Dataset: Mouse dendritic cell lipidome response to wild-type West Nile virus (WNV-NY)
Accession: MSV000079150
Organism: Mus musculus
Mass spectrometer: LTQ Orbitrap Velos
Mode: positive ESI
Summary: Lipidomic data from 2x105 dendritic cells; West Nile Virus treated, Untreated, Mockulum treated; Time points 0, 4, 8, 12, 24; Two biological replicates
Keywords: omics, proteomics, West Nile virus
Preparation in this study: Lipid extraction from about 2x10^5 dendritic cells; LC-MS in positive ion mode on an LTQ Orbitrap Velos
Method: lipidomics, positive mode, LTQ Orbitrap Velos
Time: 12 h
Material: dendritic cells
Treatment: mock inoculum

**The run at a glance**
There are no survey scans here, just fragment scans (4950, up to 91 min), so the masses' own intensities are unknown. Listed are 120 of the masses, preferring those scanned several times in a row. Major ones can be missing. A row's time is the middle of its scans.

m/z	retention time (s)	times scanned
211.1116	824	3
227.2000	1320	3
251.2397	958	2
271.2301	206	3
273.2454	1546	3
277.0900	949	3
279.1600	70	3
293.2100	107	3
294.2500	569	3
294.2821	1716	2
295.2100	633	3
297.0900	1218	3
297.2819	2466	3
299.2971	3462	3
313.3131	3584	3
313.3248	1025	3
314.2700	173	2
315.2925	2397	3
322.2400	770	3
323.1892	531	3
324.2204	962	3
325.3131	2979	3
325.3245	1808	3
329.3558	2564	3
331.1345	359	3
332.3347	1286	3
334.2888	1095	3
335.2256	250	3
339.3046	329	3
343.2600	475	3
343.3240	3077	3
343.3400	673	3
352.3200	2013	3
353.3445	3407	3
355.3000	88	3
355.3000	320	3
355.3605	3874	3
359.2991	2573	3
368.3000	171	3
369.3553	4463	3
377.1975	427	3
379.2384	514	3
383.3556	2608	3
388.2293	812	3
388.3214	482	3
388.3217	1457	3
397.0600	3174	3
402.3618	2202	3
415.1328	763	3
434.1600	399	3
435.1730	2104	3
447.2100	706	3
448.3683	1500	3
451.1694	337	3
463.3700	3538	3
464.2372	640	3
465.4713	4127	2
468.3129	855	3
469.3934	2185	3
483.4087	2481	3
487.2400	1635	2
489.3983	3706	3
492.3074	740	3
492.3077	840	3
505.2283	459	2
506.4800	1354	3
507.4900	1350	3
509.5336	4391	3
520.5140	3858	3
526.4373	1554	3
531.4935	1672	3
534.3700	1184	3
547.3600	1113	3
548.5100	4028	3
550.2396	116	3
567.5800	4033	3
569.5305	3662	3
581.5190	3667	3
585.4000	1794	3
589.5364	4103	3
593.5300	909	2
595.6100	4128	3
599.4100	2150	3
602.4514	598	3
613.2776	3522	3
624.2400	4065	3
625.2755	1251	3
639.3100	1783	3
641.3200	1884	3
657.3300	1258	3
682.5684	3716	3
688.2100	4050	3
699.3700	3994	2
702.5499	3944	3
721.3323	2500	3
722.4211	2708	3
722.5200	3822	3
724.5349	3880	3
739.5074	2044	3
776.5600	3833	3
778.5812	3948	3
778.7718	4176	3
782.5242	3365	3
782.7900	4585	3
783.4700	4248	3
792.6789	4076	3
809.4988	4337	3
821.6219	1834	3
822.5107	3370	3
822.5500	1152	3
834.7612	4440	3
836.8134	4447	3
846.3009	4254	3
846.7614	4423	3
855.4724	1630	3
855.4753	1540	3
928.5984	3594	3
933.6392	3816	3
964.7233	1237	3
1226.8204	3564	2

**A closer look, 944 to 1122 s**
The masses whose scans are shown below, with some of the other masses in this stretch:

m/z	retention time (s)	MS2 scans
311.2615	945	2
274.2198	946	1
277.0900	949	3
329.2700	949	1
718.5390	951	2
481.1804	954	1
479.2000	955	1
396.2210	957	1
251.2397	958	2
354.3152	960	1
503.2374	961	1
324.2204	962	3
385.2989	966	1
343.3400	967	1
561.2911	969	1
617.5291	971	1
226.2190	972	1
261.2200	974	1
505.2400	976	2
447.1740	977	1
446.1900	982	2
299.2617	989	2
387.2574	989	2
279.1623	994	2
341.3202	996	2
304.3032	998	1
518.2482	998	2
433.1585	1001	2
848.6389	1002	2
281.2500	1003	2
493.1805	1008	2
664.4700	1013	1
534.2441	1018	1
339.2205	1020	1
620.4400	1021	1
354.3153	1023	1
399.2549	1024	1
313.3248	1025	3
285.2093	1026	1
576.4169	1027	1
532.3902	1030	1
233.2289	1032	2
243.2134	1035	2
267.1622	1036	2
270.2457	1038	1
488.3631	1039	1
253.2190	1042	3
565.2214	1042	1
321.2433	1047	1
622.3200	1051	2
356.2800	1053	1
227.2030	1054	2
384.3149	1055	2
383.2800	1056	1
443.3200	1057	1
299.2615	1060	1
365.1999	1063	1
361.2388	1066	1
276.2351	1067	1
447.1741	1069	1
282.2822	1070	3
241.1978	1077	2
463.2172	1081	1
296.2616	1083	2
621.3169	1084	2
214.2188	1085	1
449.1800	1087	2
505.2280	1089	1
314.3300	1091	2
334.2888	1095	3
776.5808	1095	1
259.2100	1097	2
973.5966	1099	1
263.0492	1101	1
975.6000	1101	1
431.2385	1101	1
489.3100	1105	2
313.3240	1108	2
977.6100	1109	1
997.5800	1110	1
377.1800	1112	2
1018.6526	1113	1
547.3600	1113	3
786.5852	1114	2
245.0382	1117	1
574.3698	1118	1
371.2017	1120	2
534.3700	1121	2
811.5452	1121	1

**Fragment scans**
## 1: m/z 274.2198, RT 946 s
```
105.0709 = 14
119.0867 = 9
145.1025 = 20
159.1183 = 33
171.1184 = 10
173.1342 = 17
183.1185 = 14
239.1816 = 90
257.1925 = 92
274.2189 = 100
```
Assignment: Composition C18H28NO+; not identified further.
Peaks: 105.0709 C8H9+ (loss of C10H19NO); 119.0867 C9H11+ (loss of C9H17NO); 145.1025 C11H13+ (loss of C7H15NO); 159.1183 C12H15+ (loss of C6H13NO); 171.1184 C13H15+ (loss of C5H13NO); 173.1342 C13H17+ (loss of C5H11NO); 239.1816 C18H23+ (loss of H2O + NH3); 257.1925 C18H25O+ (loss of NH3); 274.2189 C18H28NO+ (precursor)

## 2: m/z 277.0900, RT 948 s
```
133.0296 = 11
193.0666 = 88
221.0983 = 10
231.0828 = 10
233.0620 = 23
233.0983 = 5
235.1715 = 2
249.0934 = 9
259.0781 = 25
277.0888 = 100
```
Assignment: Best ion formula, uncertain: C18H13O3+.
Peaks: 133.0296 C8H5O2+ (loss of C10H8O); 193.0666 C14H9O+ (loss of C4H4O2); 221.0983 C16H13O+ (loss of C2O2); 231.0828 C17H11O+ (loss of CH2O2); 233.0620 C16H9O2+ (loss of C2H4O); 233.0983 C17H13O+ (loss of CO2); 249.0934 C17H13O2+ (loss of CO); 259.0781 C18H11O2+ (loss of H2O); 277.0888 C18H13O3+ (precursor)

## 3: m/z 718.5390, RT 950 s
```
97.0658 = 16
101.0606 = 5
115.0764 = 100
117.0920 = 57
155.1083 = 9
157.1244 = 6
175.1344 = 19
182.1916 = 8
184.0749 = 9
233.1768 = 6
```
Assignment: Fragments with one fitting formula: 157.1244 C9H17O2+, 155.1083 C9H15O2+, 117.0920 C6H13O2+, 115.0764 C6H11O2+, 101.0606 C5H9O2+, 97.0658 C6H9O+. No confident formula. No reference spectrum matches.

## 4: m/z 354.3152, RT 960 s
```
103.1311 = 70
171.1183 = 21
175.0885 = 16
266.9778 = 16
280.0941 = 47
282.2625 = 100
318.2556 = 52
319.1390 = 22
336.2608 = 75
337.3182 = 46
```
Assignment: Fragments with one fitting formula: 171.1183 C13H15+. No confident formula. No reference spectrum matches.

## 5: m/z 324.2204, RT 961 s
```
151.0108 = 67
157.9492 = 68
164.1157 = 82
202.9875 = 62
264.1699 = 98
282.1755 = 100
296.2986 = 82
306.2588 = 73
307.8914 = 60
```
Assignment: Best ion formula, uncertain: C18H30NO4+. A better scan would help confirm this.

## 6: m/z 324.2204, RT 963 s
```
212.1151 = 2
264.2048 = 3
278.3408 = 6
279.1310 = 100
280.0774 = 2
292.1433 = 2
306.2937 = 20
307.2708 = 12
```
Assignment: Best ion formula, uncertain: C18H30NO4+. A better scan would help confirm this. Some main peaks are unassigned, so the spectrum may be mixed.

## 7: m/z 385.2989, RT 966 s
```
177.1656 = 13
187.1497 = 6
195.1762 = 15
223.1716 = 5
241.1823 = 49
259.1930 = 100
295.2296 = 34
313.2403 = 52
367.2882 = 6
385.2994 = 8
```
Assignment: Best ion formula, uncertain: C22H41O5+.
Peaks: 177.1656 C13H21+; 187.1497 C14H19+; 195.1762 C13H23O+ (loss of C9H18O4); 223.1716 C14H23O2+ (loss of C8H18O3); 241.1823 C14H25O3+ (loss of C8H16O2); 259.1930 C14H27O4+ (loss of C8H14O); 295.2296 C18H31O3+ (loss of C4H10O2); 313.2403 C18H33O4+ (loss of C4H8O); 367.2882 C22H39O4+ (loss of H2O); 385.2994 C22H41O5+ (precursor)
Ranked candidates for C22H40O5 [M+H]+: 0.13 O=C1CCCCCCCCCCCCC(=O)OCCCCOCCCCO1 (in silico); 0.87 other

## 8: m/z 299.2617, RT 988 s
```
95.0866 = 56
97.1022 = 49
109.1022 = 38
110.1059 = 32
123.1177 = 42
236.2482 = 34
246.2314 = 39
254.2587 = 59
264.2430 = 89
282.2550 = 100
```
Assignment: Fragments with one fitting formula: 97.1022 C7H13+, 95.0866 C7H11+. No confident formula. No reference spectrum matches.

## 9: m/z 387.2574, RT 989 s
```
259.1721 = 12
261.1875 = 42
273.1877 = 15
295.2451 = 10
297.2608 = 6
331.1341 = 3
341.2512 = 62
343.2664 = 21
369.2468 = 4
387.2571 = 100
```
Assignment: Composition C24H35O4+; not identified further.
Peaks: 259.1721 C17H23O2+ (loss of C7H12O2); 261.1875 C17H25O2+ (loss of C7H10O2); 273.1877 C18H25O2+ (loss of C6H10O2); 295.2451 C22H31+ (loss of C2H4O4); 297.2608 C22H33+ (loss of C2H2O4); 341.2512 C23H33O2+ (loss of CH2O2); 343.2664 C23H35O2+ (loss of CO2); 369.2468 C24H33O3+ (loss of H2O); 387.2571 C24H35O4+ (precursor)

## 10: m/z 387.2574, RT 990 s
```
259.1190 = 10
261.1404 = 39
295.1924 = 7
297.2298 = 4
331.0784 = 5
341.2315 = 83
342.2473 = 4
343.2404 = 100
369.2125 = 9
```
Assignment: Composition C24H35O4+; not identified further. A better scan would help confirm this. Some main peaks are unassigned, so the spectrum may be mixed.

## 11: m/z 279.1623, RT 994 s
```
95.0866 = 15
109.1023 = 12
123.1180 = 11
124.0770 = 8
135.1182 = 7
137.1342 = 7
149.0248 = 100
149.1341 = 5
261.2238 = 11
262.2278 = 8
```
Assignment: C16H23O4+; most likely C16H22O4 as [M+H]+. No structure assigned. Class: Benzene and substituted derivatives.
Peaks: 95.0866 C7H11+ (loss of C9H12O4); 109.1023 C8H13+ (loss of C8H10O4); 123.1180 C9H15+ (loss of C7H8O4); 135.1182 C10H15+ (loss of C6H8O4); 137.1342 C10H17+ (loss of C6H6O4); 149.0248 C8H5O3+ (loss of C8H18O); 149.1341 C11H17+ (loss of C5H6O4)

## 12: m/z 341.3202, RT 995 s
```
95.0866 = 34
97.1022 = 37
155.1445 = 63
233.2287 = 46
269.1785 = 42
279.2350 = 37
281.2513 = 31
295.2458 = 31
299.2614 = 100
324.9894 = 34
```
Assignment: Fragments with one fitting formula: 97.1022 C7H13+, 95.0866 C7H11+. No confident formula. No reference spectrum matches.

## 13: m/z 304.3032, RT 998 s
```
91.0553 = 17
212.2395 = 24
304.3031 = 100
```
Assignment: Benzododecinium, CCCCCCCCCCCC[N+](C)(C)Cc1ccccc1 or a close isomer (C21H38N, [M]+). Class: Benzene and substituted derivatives.
Peaks: 91.0553 C7H7+; 212.2395 C14H30N+ (loss of C7H8); 304.3031 C21H38N+ (precursor)

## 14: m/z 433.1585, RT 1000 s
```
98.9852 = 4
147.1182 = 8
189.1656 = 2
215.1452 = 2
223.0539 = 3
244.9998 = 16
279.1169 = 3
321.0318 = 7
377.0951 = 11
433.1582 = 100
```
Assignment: Mass differences fit C4H8 to 377.0951. Fragments with one fitting formula: 147.1182 C11H15+. Candidate ion formulas, none certain: C19H31O7P2+ 0.32. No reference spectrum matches.

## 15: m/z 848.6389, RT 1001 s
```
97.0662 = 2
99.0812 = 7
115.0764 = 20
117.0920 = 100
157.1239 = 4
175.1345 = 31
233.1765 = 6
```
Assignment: [M+NH4]+ of C42H86O15, probably CC(O)COC(C)COC(C)COC(C)COC(C)COC(C)COC(C)COC(C)COC(C)COC(C)COC(C)COC(C)COC(C)COC(C)CO.
Peaks: 99.0812 C6H11O+; 115.0764 C6H11O2+; 117.0920 C6H13O2+; 175.1345 C9H19O3+; 233.1765 C12H25O4+
Ranked candidates for C42H86O15 [M+NH4]+: 0.77 CC(O)COC(C)COC(C)COC(C)COC(C)COC(C)COC(C)COC(C)COC(C)COC(C)COC(C)COC(C)COC(C)COC(C)CO; 0.23 other

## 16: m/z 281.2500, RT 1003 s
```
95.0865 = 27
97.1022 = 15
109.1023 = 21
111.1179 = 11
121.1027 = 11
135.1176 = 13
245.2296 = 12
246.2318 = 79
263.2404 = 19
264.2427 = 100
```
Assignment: Composition C18H33O2+; not identified further.

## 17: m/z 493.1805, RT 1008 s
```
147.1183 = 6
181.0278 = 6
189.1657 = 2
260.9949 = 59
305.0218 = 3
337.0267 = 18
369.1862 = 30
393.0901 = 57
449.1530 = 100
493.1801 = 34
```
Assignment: Fragments with one fitting formula: 147.1183 C11H15+. Candidate ion formulas, none certain: C21H35O9P2+ 0.20. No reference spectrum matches.

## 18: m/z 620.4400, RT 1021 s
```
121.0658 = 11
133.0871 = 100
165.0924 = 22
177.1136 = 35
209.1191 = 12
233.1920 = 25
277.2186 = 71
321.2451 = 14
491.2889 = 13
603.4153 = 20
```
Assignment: C32H62NO10+; most likely C32H58O10 as [M+NH4]+. No structure assigned.
Peaks: 121.0658 C8H9O+; 133.0871 C6H13O3+; 165.0924 C10H13O2+; 177.1136 C8H17O4+; 209.1191 C12H17O3+; 233.1920 C16H25O+; 277.2186 C18H29O2+; 321.2451 C20H33O3+; 491.2889 C24H43O10+ (loss of C8H19N); 603.4153 C32H59O10+ (loss of NH3)
Ranked candidates for C32H58O10 [M+NH4]+: 0.44 Igepal CA, CC(C)(C)CC(C)(C)c1ccc(OCCOCCOCCOCCOCCOCCOCCOCCOCCO)cc1; 0.14 CCCCCCCCc1ccc(OCCOCCOCCOCCOCCOCCOCCOCCOCCO)cc1; 0.42 other

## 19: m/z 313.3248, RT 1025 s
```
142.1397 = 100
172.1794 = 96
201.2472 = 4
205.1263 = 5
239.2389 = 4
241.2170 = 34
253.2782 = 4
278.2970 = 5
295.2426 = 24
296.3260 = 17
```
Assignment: Composition C19H41N2O+; not identified further. A better scan would help confirm this. Some main peaks are unassigned, so the spectrum may be mixed.

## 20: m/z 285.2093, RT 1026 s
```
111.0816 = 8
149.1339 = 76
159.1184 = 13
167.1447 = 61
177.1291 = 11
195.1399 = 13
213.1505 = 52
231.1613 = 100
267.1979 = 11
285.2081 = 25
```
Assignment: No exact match. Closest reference: 1,4-dioxacyclohexadecane-5,16-dione, O=C1CCCCCCCCCCC(=O)OCCO1 ([M+H]+ 257.1747), shifted by +28.0313 (+C2H4). Formula C16H28O4, [M+H]+. Treat the relationship as a lead only.
Peaks: 111.0816 C7H11O+ (loss of C9H18O3); 149.1339 C11H17+ (loss of C5H12O4); 167.1447 C11H19O+ (loss of C5H10O3); 195.1399 C12H19O2+ (loss of C4H10O2); 213.1505 C12H21O3+ (loss of C4H8O); 231.1613 C12H23O4+ (loss of C4H6); 267.1979 C16H27O3+ (loss of H2O); 285.2081 C16H29O4+ (precursor)

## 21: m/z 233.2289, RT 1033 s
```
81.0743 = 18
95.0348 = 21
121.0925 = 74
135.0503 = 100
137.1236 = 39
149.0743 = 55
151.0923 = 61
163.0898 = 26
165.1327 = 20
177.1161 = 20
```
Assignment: Composition C17H29+; not identified further. A better scan would help confirm this. Some main peaks are unassigned, so the spectrum may be mixed.

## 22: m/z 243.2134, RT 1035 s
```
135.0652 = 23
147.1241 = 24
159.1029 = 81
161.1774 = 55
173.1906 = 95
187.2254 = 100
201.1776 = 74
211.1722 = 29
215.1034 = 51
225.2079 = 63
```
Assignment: No confident formula. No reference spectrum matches.

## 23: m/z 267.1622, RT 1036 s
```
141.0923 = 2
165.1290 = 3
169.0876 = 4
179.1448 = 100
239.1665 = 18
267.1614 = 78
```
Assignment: Composition C15H23O4+; not identified further.
Peaks: 179.1448 C12H19O+ (loss of C3H4O3); 239.1665 C14H23O3+ (loss of CO); 267.1614 C15H23O4+ (precursor)

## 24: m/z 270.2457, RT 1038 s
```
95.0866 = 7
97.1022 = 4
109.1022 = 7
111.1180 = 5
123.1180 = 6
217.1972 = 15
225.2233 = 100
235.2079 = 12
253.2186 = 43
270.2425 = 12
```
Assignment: Composition C16H32NO2+; not identified further.
Peaks: 95.0866 C7H11+ (loss of C9H21NO2); 97.1022 C7H13+ (loss of C9H19NO2); 109.1022 C8H13+ (loss of C8H19NO2); 111.1180 C8H15+ (loss of C8H17NO2); 123.1180 C9H15+ (loss of C7H17NO2); 217.1972 C16H25+ (loss of 2 H2O + NH3); 225.2233 C15H29O+ (loss of CH3NO); 235.2079 C16H27O+ (loss of H2O + NH3); 253.2186 C16H29O2+ (loss of NH3); 270.2425 C16H32NO2+ (precursor)

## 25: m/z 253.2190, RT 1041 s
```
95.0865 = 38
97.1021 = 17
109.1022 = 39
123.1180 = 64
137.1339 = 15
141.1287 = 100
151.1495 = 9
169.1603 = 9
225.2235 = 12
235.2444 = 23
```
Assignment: Best ion formula, uncertain: C16H29O2+.
Peaks: 95.0865 C7H11+ (loss of C9H18O2); 97.1021 C7H13+ (loss of C9H16O2); 109.1022 C8H13+ (loss of C8H16O2); 123.1180 C9H15+ (loss of C7H14O2); 137.1339 C10H17+ (loss of C6H12O2); 141.1287 C9H17O+ (loss of C7H12O); 151.1495 C11H19+ (loss of C5H10O2); 169.1603 C11H21O+ (loss of C5H8O); 225.2235 C15H29O+ (loss of CO)

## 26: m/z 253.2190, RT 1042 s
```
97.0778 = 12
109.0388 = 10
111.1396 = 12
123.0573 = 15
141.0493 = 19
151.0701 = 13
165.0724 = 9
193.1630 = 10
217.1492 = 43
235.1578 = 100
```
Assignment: Best ion formula, uncertain: C16H29O2+. A better scan would help confirm this. Some main peaks are unassigned, so the spectrum may be mixed.

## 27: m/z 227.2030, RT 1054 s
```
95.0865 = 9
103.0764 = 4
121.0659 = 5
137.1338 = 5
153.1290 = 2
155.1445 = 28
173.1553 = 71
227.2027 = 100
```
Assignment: Composition C14H27O2+; not identified further.
Peaks: 95.0865 C7H11+ (loss of C7H16O2); 103.0764 C5H11O2+ (loss of C9H16); 137.1338 C10H17+ (loss of C4H10O2); 155.1445 C10H19O+ (loss of C4H8O); 173.1553 C10H21O2+ (loss of C4H6); 227.2027 C14H27O2+ (precursor)

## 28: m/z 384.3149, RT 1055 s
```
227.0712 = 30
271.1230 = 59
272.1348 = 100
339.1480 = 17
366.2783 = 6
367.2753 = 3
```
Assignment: Best ion formula, uncertain: C22H42NO4+. A better scan would help confirm this. Some main peaks are unassigned, so the spectrum may be mixed.

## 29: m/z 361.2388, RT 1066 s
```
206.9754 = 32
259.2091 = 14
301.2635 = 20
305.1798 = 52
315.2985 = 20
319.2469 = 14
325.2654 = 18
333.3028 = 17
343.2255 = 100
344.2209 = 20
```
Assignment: Best ion formula, uncertain: C20H34NaO4+.

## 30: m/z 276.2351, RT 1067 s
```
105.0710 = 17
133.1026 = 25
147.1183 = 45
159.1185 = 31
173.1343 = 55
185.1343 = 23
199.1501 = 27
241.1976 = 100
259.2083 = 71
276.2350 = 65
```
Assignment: Composition C18H30NO+; not identified further.
Peaks: 105.0710 C8H9+ (loss of C10H21NO); 133.1026 C10H13+ (loss of C8H17NO); 147.1183 C11H15+ (loss of C7H15NO); 159.1185 C12H15+ (loss of C6H15NO); 173.1343 C13H17+ (loss of C5H13NO); 199.1501 C15H19+; 241.1976 C18H25+ (loss of H2O + NH3); 259.2083 C18H27O+ (loss of NH3); 276.2350 C18H30NO+ (precursor)

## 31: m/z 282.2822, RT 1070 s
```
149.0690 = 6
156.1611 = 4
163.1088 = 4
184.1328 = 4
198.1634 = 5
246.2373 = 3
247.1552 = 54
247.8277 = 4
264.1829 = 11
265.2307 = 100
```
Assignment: Best ion formula, uncertain: C18H36NO+. Some main peaks are unassigned, so the spectrum may be mixed.

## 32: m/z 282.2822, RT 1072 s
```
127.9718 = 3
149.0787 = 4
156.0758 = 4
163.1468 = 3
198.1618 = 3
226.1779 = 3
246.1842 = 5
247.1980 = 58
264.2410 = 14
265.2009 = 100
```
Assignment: Composition C18H36NO+; not identified further. A better scan would help confirm this. Some main peaks are unassigned, so the spectrum may be mixed.

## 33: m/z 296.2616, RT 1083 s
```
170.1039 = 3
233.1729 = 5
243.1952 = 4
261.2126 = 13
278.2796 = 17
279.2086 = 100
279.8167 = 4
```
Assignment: Best ion formula, uncertain: C18H34NO2+. A better scan would help confirm this. Some main peaks are unassigned, so the spectrum may be mixed.

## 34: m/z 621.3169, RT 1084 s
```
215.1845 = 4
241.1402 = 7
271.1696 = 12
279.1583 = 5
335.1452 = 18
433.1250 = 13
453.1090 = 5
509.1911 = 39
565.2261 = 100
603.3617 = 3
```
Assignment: Composition C33H51O7P2+; not identified further. A better scan would help confirm this. Some main peaks are unassigned, so the spectrum may be mixed.

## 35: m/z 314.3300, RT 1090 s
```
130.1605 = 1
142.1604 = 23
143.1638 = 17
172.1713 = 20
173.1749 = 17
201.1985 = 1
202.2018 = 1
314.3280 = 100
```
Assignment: No confident formula. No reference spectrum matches.

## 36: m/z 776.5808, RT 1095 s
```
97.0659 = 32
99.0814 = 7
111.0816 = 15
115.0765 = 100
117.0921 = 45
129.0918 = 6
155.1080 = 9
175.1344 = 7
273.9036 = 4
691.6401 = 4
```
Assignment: Fragments with one fitting formula: 155.1080 C9H15O2+, 117.0921 C6H13O2+, 115.0765 C6H11O2+, 111.0816 C7H11O+, 99.0814 C6H11O+, 97.0659 C6H9O+. No confident formula. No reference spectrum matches.

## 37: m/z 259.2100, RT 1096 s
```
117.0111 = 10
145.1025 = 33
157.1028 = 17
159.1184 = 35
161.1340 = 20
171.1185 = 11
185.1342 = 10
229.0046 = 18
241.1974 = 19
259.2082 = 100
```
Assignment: Best ion formula, uncertain: C18H27O+.
Peaks: 145.1025 C11H13+ (loss of C7H14O); 157.1028 C12H13+ (loss of C6H14O); 159.1184 C12H15+ (loss of C6H12O); 161.1340 C12H17+ (loss of C6H10O); 171.1185 C13H15+ (loss of C5H12O); 185.1342 C14H17+ (loss of C4H10O); 241.1974 C18H25+ (loss of H2O); 259.2082 C18H27O+ (precursor)

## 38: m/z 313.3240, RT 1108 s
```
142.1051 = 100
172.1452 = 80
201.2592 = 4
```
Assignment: Composition C19H41N2O+; not identified further. A better scan would help confirm this. Some main peaks are unassigned, so the spectrum may be mixed.

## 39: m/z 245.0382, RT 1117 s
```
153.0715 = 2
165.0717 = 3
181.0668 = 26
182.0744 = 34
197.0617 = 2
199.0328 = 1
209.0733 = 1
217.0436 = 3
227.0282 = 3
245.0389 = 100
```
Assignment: Best ion formula, uncertain: C14H10ClO2+.
Peaks: 153.0715 C12H9+ (loss of C2HClO2); 165.0717 C13H9+ (loss of CHClO2); 181.0668 C13H9O+ (loss of CHClO); 182.0744 C13H10O+•; 197.0617 C13H9O2+ (loss of CHCl); 199.0328 C13H8Cl+ (loss of CH2O2); 217.0436 C13H10ClO+ (loss of CO); 227.0282 C14H8ClO+ (loss of H2O); 245.0389 C14H10ClO2+ (precursor)

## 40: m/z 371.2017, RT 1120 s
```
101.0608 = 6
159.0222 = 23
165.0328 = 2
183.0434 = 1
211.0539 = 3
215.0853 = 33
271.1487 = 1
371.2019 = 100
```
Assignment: Likely metal adduct ion.

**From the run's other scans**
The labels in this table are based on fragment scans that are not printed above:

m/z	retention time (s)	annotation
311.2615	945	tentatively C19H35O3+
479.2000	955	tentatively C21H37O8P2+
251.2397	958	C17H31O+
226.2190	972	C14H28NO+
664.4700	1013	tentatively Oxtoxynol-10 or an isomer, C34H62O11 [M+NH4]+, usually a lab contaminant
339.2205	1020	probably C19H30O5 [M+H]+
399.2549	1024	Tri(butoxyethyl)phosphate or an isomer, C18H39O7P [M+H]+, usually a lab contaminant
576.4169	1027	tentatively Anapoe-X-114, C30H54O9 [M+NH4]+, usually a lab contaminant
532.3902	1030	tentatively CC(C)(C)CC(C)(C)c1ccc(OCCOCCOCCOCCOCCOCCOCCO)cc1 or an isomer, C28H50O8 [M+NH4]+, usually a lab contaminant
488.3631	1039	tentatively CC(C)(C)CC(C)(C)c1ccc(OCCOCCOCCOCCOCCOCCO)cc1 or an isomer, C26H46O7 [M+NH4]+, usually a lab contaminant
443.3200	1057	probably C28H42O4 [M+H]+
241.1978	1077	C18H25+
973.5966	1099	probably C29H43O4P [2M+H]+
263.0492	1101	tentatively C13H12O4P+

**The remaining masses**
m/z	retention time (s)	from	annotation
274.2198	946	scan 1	C18H28NO+
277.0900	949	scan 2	tentatively C18H13O3+
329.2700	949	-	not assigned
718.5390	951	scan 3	not assigned
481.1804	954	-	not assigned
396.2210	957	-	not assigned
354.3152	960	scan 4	not assigned
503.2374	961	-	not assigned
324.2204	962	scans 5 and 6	tentatively C18H30NO4+
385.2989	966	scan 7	tentatively C22H41O5+
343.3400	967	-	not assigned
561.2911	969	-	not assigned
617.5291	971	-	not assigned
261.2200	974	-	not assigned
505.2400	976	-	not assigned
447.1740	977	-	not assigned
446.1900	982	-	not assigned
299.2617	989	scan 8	not assigned
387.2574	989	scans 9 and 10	C24H35O4+
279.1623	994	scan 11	probably C16H22O4 [M+H]+
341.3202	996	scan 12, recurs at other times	not assigned (perhaps background, or a peak's tail)
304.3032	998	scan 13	Benzododecinium or an isomer, C21H38N [M]+, usually a lab contaminant
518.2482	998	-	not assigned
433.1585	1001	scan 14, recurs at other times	not assigned (perhaps background, or a peak's tail)
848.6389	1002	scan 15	likely CC(O)COC(C)COC(C)COC(C)COC(C)COC(C)COC(C)COC(C)COC(C)COC(C)COC(C)COC(C)COC(C)COC(C)CO, C42H86O15 [M+NH4]+, usually a lab contaminant
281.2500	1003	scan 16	probably C18H33O2+
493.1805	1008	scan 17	not assigned
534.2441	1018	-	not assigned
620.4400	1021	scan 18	probably C32H58O10 [M+NH4]+
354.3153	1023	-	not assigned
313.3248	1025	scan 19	probably C19H41N2O+ (the spectrum may be mixed)
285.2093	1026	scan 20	probably C16H28O4 [M+H]+
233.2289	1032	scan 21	probably C17H29+ (the spectrum may be mixed)
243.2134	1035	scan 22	not assigned
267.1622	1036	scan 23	C15H23O4+
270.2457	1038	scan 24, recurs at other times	C16H32NO2+ (perhaps background, or a peak's tail)
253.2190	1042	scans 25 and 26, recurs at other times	tentatively C16H29O2+ (perhaps background, or a peak's tail)
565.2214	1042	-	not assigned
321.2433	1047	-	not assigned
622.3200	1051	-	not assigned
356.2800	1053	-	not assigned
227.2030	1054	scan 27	C14H27O2+
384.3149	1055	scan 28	tentatively C22H42NO4+ (the spectrum may be mixed)
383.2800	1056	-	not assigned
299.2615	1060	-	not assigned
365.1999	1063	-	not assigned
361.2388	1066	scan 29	tentatively C20H34NaO4+
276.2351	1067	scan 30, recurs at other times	C18H30NO+ (perhaps background, or a peak's tail)
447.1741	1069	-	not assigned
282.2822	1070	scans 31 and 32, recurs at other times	tentatively C18H36NO+ (the spectrum may be mixed) (perhaps background, or a peak's tail)
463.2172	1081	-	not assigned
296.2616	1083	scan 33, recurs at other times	tentatively C18H34NO2+ (the spectrum may be mixed) (perhaps background, or a peak's tail)
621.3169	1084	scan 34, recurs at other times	probably C33H51O7P2+ (the spectrum may be mixed) (perhaps background, or a peak's tail)
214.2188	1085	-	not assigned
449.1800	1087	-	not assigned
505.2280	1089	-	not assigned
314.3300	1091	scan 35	not assigned
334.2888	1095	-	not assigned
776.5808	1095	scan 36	not assigned
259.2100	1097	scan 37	tentatively C18H27O+
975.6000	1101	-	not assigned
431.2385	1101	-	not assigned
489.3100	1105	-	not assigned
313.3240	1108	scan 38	probably C19H41N2O+ (the spectrum may be mixed)
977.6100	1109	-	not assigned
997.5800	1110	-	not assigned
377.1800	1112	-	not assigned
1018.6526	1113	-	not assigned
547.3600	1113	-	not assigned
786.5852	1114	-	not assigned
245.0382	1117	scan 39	tentatively C14H10ClO2+
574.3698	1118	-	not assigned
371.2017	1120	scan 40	probably a metal adduct ion
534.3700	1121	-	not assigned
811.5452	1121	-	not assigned